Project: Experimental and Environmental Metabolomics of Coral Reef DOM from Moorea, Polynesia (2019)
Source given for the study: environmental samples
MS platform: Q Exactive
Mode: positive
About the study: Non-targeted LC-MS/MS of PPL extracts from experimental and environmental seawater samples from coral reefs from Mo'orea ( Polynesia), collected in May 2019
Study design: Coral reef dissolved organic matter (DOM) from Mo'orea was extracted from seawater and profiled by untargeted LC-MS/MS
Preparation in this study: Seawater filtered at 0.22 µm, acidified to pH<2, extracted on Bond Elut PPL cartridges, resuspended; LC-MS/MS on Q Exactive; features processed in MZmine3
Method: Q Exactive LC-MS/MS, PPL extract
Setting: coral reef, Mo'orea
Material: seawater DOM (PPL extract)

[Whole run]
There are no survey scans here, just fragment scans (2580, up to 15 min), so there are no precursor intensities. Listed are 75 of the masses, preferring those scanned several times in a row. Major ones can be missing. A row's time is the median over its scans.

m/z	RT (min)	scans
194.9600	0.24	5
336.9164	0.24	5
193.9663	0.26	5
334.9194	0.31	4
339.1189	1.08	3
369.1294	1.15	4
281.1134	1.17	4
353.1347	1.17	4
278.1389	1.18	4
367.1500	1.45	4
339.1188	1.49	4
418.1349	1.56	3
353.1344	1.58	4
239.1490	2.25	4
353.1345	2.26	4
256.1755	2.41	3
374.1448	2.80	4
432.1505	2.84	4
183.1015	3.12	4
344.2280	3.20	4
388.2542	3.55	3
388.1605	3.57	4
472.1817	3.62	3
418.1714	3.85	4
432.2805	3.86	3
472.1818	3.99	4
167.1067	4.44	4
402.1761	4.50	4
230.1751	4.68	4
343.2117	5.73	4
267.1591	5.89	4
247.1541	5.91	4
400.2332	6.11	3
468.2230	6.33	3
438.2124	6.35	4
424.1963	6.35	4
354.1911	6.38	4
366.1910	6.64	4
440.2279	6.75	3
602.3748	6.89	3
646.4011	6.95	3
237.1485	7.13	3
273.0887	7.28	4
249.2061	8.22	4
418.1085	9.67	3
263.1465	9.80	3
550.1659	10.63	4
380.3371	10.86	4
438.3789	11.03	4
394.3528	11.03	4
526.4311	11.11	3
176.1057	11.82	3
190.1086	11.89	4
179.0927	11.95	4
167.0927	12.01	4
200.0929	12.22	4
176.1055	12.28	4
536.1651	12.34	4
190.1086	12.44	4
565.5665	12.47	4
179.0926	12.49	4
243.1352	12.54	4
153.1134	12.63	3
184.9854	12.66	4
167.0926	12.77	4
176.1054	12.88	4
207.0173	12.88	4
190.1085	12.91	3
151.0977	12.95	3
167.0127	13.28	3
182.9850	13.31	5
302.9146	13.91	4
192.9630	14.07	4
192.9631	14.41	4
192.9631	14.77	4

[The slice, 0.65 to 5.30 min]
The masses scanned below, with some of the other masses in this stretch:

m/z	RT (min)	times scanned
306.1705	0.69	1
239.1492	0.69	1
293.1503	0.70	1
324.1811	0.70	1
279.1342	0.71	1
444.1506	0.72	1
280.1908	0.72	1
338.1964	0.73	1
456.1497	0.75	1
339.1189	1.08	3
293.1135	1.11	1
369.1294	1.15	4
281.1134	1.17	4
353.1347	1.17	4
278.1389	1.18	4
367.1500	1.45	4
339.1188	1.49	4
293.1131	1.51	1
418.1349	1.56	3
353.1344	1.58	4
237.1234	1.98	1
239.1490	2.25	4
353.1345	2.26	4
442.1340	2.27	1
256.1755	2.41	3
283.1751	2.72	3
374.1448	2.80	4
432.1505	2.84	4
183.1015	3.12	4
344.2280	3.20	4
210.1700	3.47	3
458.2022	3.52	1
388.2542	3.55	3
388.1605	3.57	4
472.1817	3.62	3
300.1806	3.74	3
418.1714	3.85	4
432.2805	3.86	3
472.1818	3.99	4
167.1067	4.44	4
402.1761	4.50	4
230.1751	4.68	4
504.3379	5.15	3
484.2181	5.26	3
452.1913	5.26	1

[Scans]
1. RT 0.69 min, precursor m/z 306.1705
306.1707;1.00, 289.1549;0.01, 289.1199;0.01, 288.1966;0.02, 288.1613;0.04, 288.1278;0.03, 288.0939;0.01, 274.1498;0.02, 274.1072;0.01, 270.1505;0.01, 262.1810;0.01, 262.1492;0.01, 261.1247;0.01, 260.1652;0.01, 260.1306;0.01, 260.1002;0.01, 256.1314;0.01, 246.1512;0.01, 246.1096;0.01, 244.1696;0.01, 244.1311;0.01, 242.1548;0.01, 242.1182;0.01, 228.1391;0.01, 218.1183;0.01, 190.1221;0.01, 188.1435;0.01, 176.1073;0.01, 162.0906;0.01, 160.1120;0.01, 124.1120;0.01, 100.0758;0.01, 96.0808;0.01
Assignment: Ion formula C17H24NO4+; adduct and structure open. This scan alone may not settle the call.

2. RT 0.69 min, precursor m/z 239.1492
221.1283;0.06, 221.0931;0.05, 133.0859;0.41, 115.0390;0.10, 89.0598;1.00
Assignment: Likely pentaethylene glycol, OCCOCCOCCOCCOCCO (C10H22O6, [M+H]+). Confidence 0.85.
Peaks: 89.0598 C4H9O2+ (*CCOCCO) | 115.0390 C5H7O3+ | 133.0859 C6H13O3+ (*CCOCCOCCO)
Candidates for C10H22O6 [M+H]+, with the chance of each: pentaethylene glycol, OCCOCCOCCOCCOCCO, p=0.85 | other, p=0.15

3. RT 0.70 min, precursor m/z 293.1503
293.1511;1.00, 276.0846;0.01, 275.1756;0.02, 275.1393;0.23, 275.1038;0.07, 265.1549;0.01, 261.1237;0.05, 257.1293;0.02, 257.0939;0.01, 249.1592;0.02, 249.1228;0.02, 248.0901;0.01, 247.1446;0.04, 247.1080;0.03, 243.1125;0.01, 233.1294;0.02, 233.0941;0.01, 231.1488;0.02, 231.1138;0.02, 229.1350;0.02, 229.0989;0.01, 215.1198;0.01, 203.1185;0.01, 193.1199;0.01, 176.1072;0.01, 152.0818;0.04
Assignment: Ion C15H21N2O4+, likely [M+H]+ of C15H20N2O4; structure open. This scan alone may not settle the call. Confidence 0.77.
Peaks: 176.1072 C11H14NO+ (loss of C4H7NO3) | 203.1185 C12H15N2O+ (loss of C3H6O3) | 231.1138 C13H15N2O2+ (loss of C2H6O2) | 231.1488 C14H19N2O+ (loss of CH2O3) | 233.1294 C13H17N2O2+ (loss of C2H4O2) | 243.1125 C14H15N2O2+ | 247.1080 C13H15N2O3+ (loss of C2H6O) | 247.1446 C14H19N2O2+ (loss of CH2O2) | 249.1228 C13H17N2O3+ (loss of C2H4O) | 249.1592 C14H21N2O2+ (loss of CO2) | 257.1293 C15H17N2O2+ (loss of 2 H2O) | 261.1237 C14H17N2O3+ (loss of CH4O) | 265.1549 C14H21N2O3+ (loss of CO) | 275.1393 C15H19N2O3+ (loss of H2O) | 293.1511 C15H21N2O4+ (precursor)

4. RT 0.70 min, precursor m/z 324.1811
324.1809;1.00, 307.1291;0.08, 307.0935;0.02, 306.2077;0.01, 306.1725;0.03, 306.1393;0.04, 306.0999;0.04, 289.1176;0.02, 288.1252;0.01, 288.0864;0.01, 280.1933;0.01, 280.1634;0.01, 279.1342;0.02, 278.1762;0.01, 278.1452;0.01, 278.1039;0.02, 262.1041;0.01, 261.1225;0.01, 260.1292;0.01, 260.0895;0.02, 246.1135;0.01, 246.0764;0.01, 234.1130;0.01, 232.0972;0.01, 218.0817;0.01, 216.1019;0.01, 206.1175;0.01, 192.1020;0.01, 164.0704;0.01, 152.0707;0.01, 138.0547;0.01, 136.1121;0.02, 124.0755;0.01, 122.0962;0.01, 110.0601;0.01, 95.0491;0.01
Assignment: Tentative composition C17H26NO5+. This scan alone may not settle the call.

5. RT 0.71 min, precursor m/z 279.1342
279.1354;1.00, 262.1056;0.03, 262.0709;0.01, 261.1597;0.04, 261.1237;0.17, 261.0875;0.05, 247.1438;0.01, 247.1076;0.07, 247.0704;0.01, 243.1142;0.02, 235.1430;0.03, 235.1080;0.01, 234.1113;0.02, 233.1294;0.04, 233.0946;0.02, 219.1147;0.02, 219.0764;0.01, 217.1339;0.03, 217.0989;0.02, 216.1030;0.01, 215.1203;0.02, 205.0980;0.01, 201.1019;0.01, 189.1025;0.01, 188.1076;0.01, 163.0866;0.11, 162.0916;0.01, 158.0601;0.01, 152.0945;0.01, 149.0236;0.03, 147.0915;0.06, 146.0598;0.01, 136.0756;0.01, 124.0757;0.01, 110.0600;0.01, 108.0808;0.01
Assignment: Ion C14H19N2O4+, likely [M+H]+ of C14H18N2O4; structure open. Confidence 0.87.
Peaks: 108.0808 C7H10N+ (loss of C7H9NO4) | 110.0600 C6H8NO+ (loss of C8H11NO3) | 124.0757 C7H10NO+ (loss of C7H9NO3) | 136.0756 C8H10NO+ (loss of C6H9NO3) | 146.0598 C9H8NO+ (loss of C5H11NO3) | 147.0915 C9H11N2+ (loss of C5H8O4) | 149.0236 C8H5O3+ (loss of C6H14N2O) | 158.0601 C10H8NO+ (loss of C4H11NO3) | 162.0916 C10H12NO+ (loss of C4H7NO3) | 163.0866 C9H11N2O+ (loss of C5H8O3) | 188.1076 C12H14NO+ (loss of C2H5NO3) | 189.1025 C11H13N2O+ (loss of C3H6O3) | 201.1019 C12H13N2O+ (loss of C2H6O3) | 205.0980 C11H13N2O2+ (loss of C3H6O2) | 216.1030 C13H14NO2+ (loss of CH5NO2) | 217.1339 C13H17N2O+ (loss of CH2O3) | 219.0764 C11H11N2O3+ (loss of C3H8O) | 233.1294 C13H17N2O2+ (loss of CH2O2) | 235.1080 C12H15N2O3+ (loss of C2H4O) | 247.1076 C13H15N2O3+ (loss of CH4O) | 261.1237 C14H17N2O3+ (loss of H2O) | 279.1354 C14H19N2O4+ (precursor)

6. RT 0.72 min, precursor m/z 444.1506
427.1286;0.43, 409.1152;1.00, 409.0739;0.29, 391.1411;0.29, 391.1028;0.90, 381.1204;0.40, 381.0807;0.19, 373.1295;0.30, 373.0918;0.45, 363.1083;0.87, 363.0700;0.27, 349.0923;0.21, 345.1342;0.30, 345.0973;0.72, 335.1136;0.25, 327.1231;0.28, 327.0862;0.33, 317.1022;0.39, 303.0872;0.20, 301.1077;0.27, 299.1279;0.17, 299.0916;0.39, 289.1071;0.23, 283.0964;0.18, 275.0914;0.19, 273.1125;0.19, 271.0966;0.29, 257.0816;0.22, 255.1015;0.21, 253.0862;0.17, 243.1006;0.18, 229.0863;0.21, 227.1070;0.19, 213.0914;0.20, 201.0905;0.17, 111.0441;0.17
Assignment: Ion C19H26NO11+, likely [M+NH4]+ of C19H22O11; structure open. Confidence 0.98.
Peaks: 111.0441 C6H7O2+ | 201.0905 C13H13O2+ | 213.0914 C14H13O2+ | 227.1070 C15H15O2+ | 229.0863 C14H13O3+ | 253.0862 C16H13O3+ | 255.1015 C16H15O3+ | 271.0966 C16H15O4+ | 273.1125 C16H17O4+ (loss of C3H9NO7) | 275.0914 C15H15O5+ (loss of C4H11NO6) | 283.0964 C17H15O4+ | 289.1071 C16H17O5+ (loss of C3H9NO6) | 299.0916 C17H15O5+ | 299.1279 C18H19O4+ | 301.1077 C17H17O5+ | 303.0872 C16H15O6+ | 317.1022 C17H17O6+ | 327.0862 C18H15O6+ | 335.1136 C17H19O7+ (loss of C2H7NO4) | 345.0973 C18H17O7+ | 349.0923 C17H17O8+ | 363.1083 C18H19O8+ | 373.0918 C19H17O8+ | 381.0807 C17H17O10+ | 391.1028 C19H19O9+ (loss of 2 H2O + NH3)

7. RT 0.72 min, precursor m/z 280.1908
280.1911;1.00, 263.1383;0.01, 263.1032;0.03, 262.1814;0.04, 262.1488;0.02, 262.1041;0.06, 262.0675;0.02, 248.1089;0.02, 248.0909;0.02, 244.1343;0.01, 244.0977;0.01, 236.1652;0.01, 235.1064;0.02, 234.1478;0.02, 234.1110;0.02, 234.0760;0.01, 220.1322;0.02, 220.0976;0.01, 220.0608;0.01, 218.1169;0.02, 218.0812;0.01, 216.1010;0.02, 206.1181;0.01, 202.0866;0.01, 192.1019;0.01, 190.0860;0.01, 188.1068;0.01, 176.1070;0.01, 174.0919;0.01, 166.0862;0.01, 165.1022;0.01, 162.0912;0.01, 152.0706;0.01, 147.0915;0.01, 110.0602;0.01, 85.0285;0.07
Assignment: Ion C16H26NO3+, likely [M+H]+ of C16H25NO3; structure open.

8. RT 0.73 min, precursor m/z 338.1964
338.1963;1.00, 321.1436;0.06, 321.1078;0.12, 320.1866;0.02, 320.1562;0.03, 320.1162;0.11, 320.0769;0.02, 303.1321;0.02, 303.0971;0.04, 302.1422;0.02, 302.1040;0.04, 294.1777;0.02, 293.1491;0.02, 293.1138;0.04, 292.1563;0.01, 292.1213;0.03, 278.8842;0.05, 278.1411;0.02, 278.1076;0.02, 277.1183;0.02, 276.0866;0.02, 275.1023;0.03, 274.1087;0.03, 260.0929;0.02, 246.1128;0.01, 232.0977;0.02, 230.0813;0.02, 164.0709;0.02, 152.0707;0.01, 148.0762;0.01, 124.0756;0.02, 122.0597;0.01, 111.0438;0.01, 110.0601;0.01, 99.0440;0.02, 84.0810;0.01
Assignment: Tentative composition C18H28NO5+. This scan alone may not settle the call.

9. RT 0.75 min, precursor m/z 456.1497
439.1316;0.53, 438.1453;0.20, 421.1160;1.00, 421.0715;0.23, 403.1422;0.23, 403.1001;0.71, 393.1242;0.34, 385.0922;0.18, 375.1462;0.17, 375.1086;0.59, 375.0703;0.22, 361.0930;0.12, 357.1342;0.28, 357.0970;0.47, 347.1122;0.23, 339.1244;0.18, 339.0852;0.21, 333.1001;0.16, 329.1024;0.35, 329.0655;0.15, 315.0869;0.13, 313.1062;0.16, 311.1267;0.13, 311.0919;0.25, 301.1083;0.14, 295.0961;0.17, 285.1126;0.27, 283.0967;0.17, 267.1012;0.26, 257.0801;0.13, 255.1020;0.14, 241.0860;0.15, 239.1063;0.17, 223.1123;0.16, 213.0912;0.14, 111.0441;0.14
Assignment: Tentative composition C20H26NO11+. This ion alone may not settle the call. Confidence 0.57.
Peaks: 111.0441 C6H7O2+ | 213.0912 C14H13O2+ | 223.1123 C16H15O+ | 239.1063 C16H15O2+ | 241.0860 C15H13O3+ | 255.1020 C16H15O3+ | 257.0801 C15H13O4+ (loss of C5H13NO7) | 267.1012 C17H15O3+ | 283.0967 C17H15O4+ | 285.1126 C17H17O4+ (loss of C3H9NO7) | 295.0961 C18H15O4+ | 311.0919 C18H15O5+ | 313.1062 C18H17O5+ | 315.0869 C17H15O6+ | 329.0655 C17H13O7+ | 329.1024 C18H17O6+ | 347.1122 C18H19O7+ (loss of C2H7NO4) | 357.0970 C19H17O7+ | 361.0930 C18H17O8+ | 375.0703 C18H15O9+ | 375.1086 C19H19O8+ | 385.0922 C20H17O8+

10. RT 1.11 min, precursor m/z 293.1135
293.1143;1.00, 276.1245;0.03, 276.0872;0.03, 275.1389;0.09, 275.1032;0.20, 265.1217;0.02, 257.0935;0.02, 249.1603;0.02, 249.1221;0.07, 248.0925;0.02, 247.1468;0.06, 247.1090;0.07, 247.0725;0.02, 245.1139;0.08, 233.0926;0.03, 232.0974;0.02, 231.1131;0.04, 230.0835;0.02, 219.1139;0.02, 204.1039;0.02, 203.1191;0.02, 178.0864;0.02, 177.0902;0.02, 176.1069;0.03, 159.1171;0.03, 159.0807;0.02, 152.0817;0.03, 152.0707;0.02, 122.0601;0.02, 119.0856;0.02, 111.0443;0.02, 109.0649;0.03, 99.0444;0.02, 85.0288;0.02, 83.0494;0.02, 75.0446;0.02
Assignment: Ion formula C14H17N2O5+; adduct and structure open. Confidence 0.97.
Peaks: 75.0446 C3H7O2+ | 83.0494 C5H7O+ | 85.0288 C4H5O2+ | 99.0444 C5H7O2+ (loss of C9H10N2O3) | 109.0649 C7H9O+ (loss of C7H8N2O4) | 111.0443 C6H7O2+ (loss of C8H10N2O3) | 119.0856 C9H11+ (loss of C5H6N2O5) | 122.0601 C7H8NO+ (loss of C7H9NO4) | 152.0707 C8H10NO2+ (loss of C6H7NO3) | 159.0807 C11H11O+ (loss of C3H6N2O4) | 159.1171 C12H15+ (loss of C2H2N2O5) | 176.1069 C11H14NO+ (loss of C3H3NO4) | 177.0902 C11H13O2+ (loss of C3H4N2O3) | 178.0864 C10H12NO2+ (loss of C4H5NO3) | 231.1131 C13H15N2O2+ (loss of CH2O3) | 232.0974 C13H14NO3+ (loss of CH3NO2) | 233.0926 C12H13N2O3+ (loss of C2H4O2) | 248.0925 C13H14NO4+ (loss of CH3NO) | 275.1032 C14H15N2O4+ (loss of H2O) | 276.0872 C14H14NO5+ (loss of NH3) | 293.1143 C14H17N2O5+ (precursor)

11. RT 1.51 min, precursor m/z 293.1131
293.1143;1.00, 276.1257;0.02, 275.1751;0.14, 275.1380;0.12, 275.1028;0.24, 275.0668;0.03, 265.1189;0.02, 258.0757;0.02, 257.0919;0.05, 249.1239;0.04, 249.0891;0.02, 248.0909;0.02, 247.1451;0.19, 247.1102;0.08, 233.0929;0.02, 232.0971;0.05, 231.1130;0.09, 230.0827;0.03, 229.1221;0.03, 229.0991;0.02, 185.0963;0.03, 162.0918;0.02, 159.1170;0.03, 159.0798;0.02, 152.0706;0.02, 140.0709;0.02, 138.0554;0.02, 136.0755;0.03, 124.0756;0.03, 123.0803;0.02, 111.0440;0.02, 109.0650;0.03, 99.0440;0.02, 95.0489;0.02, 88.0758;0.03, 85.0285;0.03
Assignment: Ion formula C14H17N2O5+; adduct and structure open. Confidence 0.97.
Peaks: 85.0285 C4H5O2+ | 88.0758 C4H10NO+ | 95.0489 C6H7O+ (loss of C8H10N2O4) | 99.0440 C5H7O2+ (loss of C9H10N2O3) | 109.0650 C7H9O+ (loss of C7H8N2O4) | 111.0440 C6H7O2+ (loss of C8H10N2O3) | 123.0803 C8H11O+ (loss of C6H6N2O4) | 124.0756 C7H10NO+ (loss of C7H7NO4) | 136.0755 C8H10NO+ (loss of C6H7NO4) | 138.0554 C7H8NO2+ (loss of C7H9NO3) | 140.0709 C7H10NO2+ (loss of C7H7NO3) | 152.0706 C8H10NO2+ (loss of C6H7NO3) | 159.0798 C11H11O+ (loss of C3H6N2O4) | 159.1170 C12H15+ (loss of C2H2N2O5) | 162.0918 C10H12NO+ (loss of C4H5NO4) | 185.0963 C13H13O+ (loss of CH4N2O4) | 231.1130 C13H15N2O2+ (loss of CH2O3) | 232.0971 C13H14NO3+ (loss of CH3NO2) | 233.0929 C12H13N2O3+ (loss of C2H4O2) | 248.0909 C13H14NO4+ (loss of CH3NO) | 249.1239 C13H17N2O3+ (loss of CO2) | 257.0919 C14H13N2O3+ (loss of 2 H2O) | 258.0757 C14H12NO4+ (loss of H2O + NH3) | 265.1189 C13H17N2O4+ (loss of CO) | 275.1028 C14H15N2O4+ (loss of H2O) | 293.1143 C14H17N2O5+ (precursor)

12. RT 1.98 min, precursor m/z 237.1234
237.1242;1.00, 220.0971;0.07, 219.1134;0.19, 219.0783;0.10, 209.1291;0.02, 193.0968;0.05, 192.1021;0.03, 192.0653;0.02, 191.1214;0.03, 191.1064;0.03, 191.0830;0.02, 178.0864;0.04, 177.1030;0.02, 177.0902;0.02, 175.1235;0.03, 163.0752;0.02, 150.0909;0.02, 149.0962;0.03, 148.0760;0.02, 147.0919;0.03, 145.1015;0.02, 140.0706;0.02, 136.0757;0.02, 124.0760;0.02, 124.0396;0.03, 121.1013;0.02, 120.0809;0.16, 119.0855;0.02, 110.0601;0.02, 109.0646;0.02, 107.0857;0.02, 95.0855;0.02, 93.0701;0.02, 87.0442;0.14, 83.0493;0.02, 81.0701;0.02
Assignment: Ion C12H17N2O3+, likely [M+H]+ of C12H16N2O3; structure open. Confidence 0.79.
Peaks: 81.0701 C6H9+ (loss of C6H8N2O3) | 83.0493 C5H7O+ (loss of C7H10N2O2) | 87.0442 C4H7O2+ (loss of C8H10N2O) | 93.0701 C7H9+ (loss of C5H8N2O3) | 95.0855 C7H11+ (loss of C5H6N2O3) | 107.0857 C8H11+ (loss of C4H6N2O3) | 109.0646 C7H9O+ (loss of C5H8N2O2) | 110.0601 C6H8NO+ (loss of C6H9NO2) | 119.0855 C9H11+ (loss of C3H6N2O3) | 120.0809 C8H10N+ (loss of C4H7NO3) | 121.1013 C9H13+ (loss of C3H4N2O3) | 124.0396 C6H6NO2+ (loss of C6H11NO) | 124.0760 C7H10NO+ (loss of C5H7NO2) | 136.0757 C8H10NO+ (loss of C4H7NO2) | 140.0706 C7H10NO2+ (loss of C5H7NO) | 145.1015 C11H13+ (loss of CH4N2O3) | 147.0919 C9H11N2+ (loss of C3H6O3) | 148.0760 C9H10NO+ (loss of C3H7NO2) | 149.0962 C10H13O+ (loss of C2H4N2O2) | 150.0909 C9H12NO+ (loss of C3H5NO2) | 163.0752 C10H11O2+ (loss of C2H6N2O) | 175.1235 C11H15N2+ (loss of CH2O3) | 177.0902 C11H13O2+ (loss of CH4N2O) | 177.1030 C10H13N2O+ (loss of C2H4O2) | 178.0864 C10H12NO2+ (loss of C2H5NO) | 192.0653 C10H10NO3+ (loss of C2H7N) | 192.1021 C11H14NO2+ (loss of CH3NO) | 193.0968 C10H13N2O2+ (loss of C2H4O) | 209.1291 C11H17N2O2+ (loss of CO) | 219.1134 C12H15N2O2+ (loss of H2O) | 220.0971 C12H14NO3+ (loss of NH3) | 237.1242 C12H17N2O3+ (precursor)

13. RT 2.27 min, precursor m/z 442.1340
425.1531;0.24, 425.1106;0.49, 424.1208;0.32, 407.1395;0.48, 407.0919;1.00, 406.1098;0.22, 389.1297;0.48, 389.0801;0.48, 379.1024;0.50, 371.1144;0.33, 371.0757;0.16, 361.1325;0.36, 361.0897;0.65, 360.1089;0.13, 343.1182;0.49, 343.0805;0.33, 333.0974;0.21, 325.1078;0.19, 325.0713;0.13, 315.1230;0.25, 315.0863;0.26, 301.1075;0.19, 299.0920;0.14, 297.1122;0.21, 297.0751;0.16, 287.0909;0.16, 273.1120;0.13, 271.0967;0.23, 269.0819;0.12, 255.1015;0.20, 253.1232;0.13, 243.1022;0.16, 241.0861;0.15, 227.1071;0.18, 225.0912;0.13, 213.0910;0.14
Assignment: Tentative composition C19H24NO11+. This ion alone may not settle the call.

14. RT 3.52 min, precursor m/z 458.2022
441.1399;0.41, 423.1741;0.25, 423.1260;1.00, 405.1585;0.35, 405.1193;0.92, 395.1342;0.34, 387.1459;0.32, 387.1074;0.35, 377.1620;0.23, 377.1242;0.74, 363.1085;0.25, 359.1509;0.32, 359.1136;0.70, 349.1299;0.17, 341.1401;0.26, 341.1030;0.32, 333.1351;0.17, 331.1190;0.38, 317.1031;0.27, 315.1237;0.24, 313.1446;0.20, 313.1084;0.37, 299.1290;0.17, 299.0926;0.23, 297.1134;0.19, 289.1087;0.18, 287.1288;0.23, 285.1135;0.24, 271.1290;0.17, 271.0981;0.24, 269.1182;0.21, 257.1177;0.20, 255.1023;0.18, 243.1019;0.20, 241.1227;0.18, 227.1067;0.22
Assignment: Ion C21H32NO10+, likely [M+NH4]+ of C21H28O10; structure open.

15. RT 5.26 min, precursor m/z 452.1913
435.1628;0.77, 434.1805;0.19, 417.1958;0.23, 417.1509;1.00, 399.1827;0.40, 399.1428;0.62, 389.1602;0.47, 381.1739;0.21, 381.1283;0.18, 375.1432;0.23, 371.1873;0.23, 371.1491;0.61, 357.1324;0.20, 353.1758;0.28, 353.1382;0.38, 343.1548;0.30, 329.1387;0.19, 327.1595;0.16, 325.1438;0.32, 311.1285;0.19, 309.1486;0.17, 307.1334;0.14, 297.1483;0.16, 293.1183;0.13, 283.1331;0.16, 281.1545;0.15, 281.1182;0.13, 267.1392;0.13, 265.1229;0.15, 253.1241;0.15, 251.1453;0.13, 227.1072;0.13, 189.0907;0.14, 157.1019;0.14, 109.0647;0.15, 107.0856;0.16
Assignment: Ion C22H30NO9+, likely [M+NH4]+ of C22H26O9; structure open. Confidence 0.94.
Peaks: 107.0856 C8H11+ | 109.0647 C7H9O+ | 157.1019 C12H13+ | 189.0907 C12H13O2+ | 227.1072 C15H15O2+ | 281.1545 C19H21O2+ (loss of C3H9NO7) | 283.1331 C18H19O3+ (loss of C4H11NO6) | 293.1183 C19H17O3+ | 297.1483 C19H21O3+ (loss of C3H9NO6) | 307.1334 C20H19O3+ | 309.1486 C20H21O3+ | 311.1285 C19H19O4+ | 325.1438 C20H21O4+ | 327.1595 C20H23O4+ (loss of C2H7NO5) | 329.1387 C19H21O5+ (loss of C3H9NO4) | 343.1548 C20H23O5+ (loss of C2H7NO4) | 353.1382 C21H21O5+ | 357.1324 C20H21O6+ | 371.1491 C21H23O6+ | 375.1432 C20H23O7+ (loss of C2H7NO2) | 389.1602 C21H25O7+ (loss of CH5NO2) | 434.1805 C22H28NO8+ (loss of H2O)

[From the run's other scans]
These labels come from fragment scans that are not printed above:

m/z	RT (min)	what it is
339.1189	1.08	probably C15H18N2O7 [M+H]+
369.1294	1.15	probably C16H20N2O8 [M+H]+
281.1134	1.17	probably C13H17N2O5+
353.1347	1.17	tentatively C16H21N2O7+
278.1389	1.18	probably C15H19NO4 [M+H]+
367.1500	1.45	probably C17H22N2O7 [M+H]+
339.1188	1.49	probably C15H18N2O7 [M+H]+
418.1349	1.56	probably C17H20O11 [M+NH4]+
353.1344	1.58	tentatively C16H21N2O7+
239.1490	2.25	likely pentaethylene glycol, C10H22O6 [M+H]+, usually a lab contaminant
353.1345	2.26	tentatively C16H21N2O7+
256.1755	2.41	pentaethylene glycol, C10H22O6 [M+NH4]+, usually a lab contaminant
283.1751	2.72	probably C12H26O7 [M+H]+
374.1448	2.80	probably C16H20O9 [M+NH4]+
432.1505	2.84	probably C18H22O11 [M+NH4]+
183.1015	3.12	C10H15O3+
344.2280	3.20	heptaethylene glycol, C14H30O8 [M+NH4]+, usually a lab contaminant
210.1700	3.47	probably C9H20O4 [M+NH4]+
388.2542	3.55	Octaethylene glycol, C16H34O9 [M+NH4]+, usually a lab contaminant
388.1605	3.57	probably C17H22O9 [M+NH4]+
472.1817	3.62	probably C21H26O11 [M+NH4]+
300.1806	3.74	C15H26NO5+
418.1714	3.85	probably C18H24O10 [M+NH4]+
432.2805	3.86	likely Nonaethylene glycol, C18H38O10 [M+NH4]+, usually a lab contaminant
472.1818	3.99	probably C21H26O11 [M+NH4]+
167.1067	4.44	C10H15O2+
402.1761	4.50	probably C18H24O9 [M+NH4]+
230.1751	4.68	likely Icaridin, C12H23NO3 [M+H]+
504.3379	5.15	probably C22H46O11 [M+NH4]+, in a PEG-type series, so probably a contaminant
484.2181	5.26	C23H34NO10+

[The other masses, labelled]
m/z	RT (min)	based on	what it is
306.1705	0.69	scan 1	probably C17H24NO4+
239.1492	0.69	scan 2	likely pentaethylene glycol, C10H22O6 [M+H]+, usually a lab contaminant
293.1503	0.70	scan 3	probably C15H20N2O4 [M+H]+
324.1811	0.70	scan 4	tentatively C17H26NO5+
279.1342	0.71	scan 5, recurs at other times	probably C14H18N2O4 [M+H]+ (perhaps background, or a peak's tail)
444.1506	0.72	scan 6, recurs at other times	probably C19H22O11 [M+NH4]+ (perhaps background, or a peak's tail)
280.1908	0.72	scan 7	probably C16H25NO3 [M+H]+
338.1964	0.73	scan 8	tentatively C18H28NO5+
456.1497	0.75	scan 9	tentatively C20H26NO11+
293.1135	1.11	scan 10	C14H17N2O5+
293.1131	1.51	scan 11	C14H17N2O5+
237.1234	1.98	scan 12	probably C12H16N2O3 [M+H]+
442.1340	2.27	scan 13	tentatively C19H24NO11+
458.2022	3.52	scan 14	probably C21H28O10 [M+NH4]+
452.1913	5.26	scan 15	probably C22H26O9 [M+NH4]+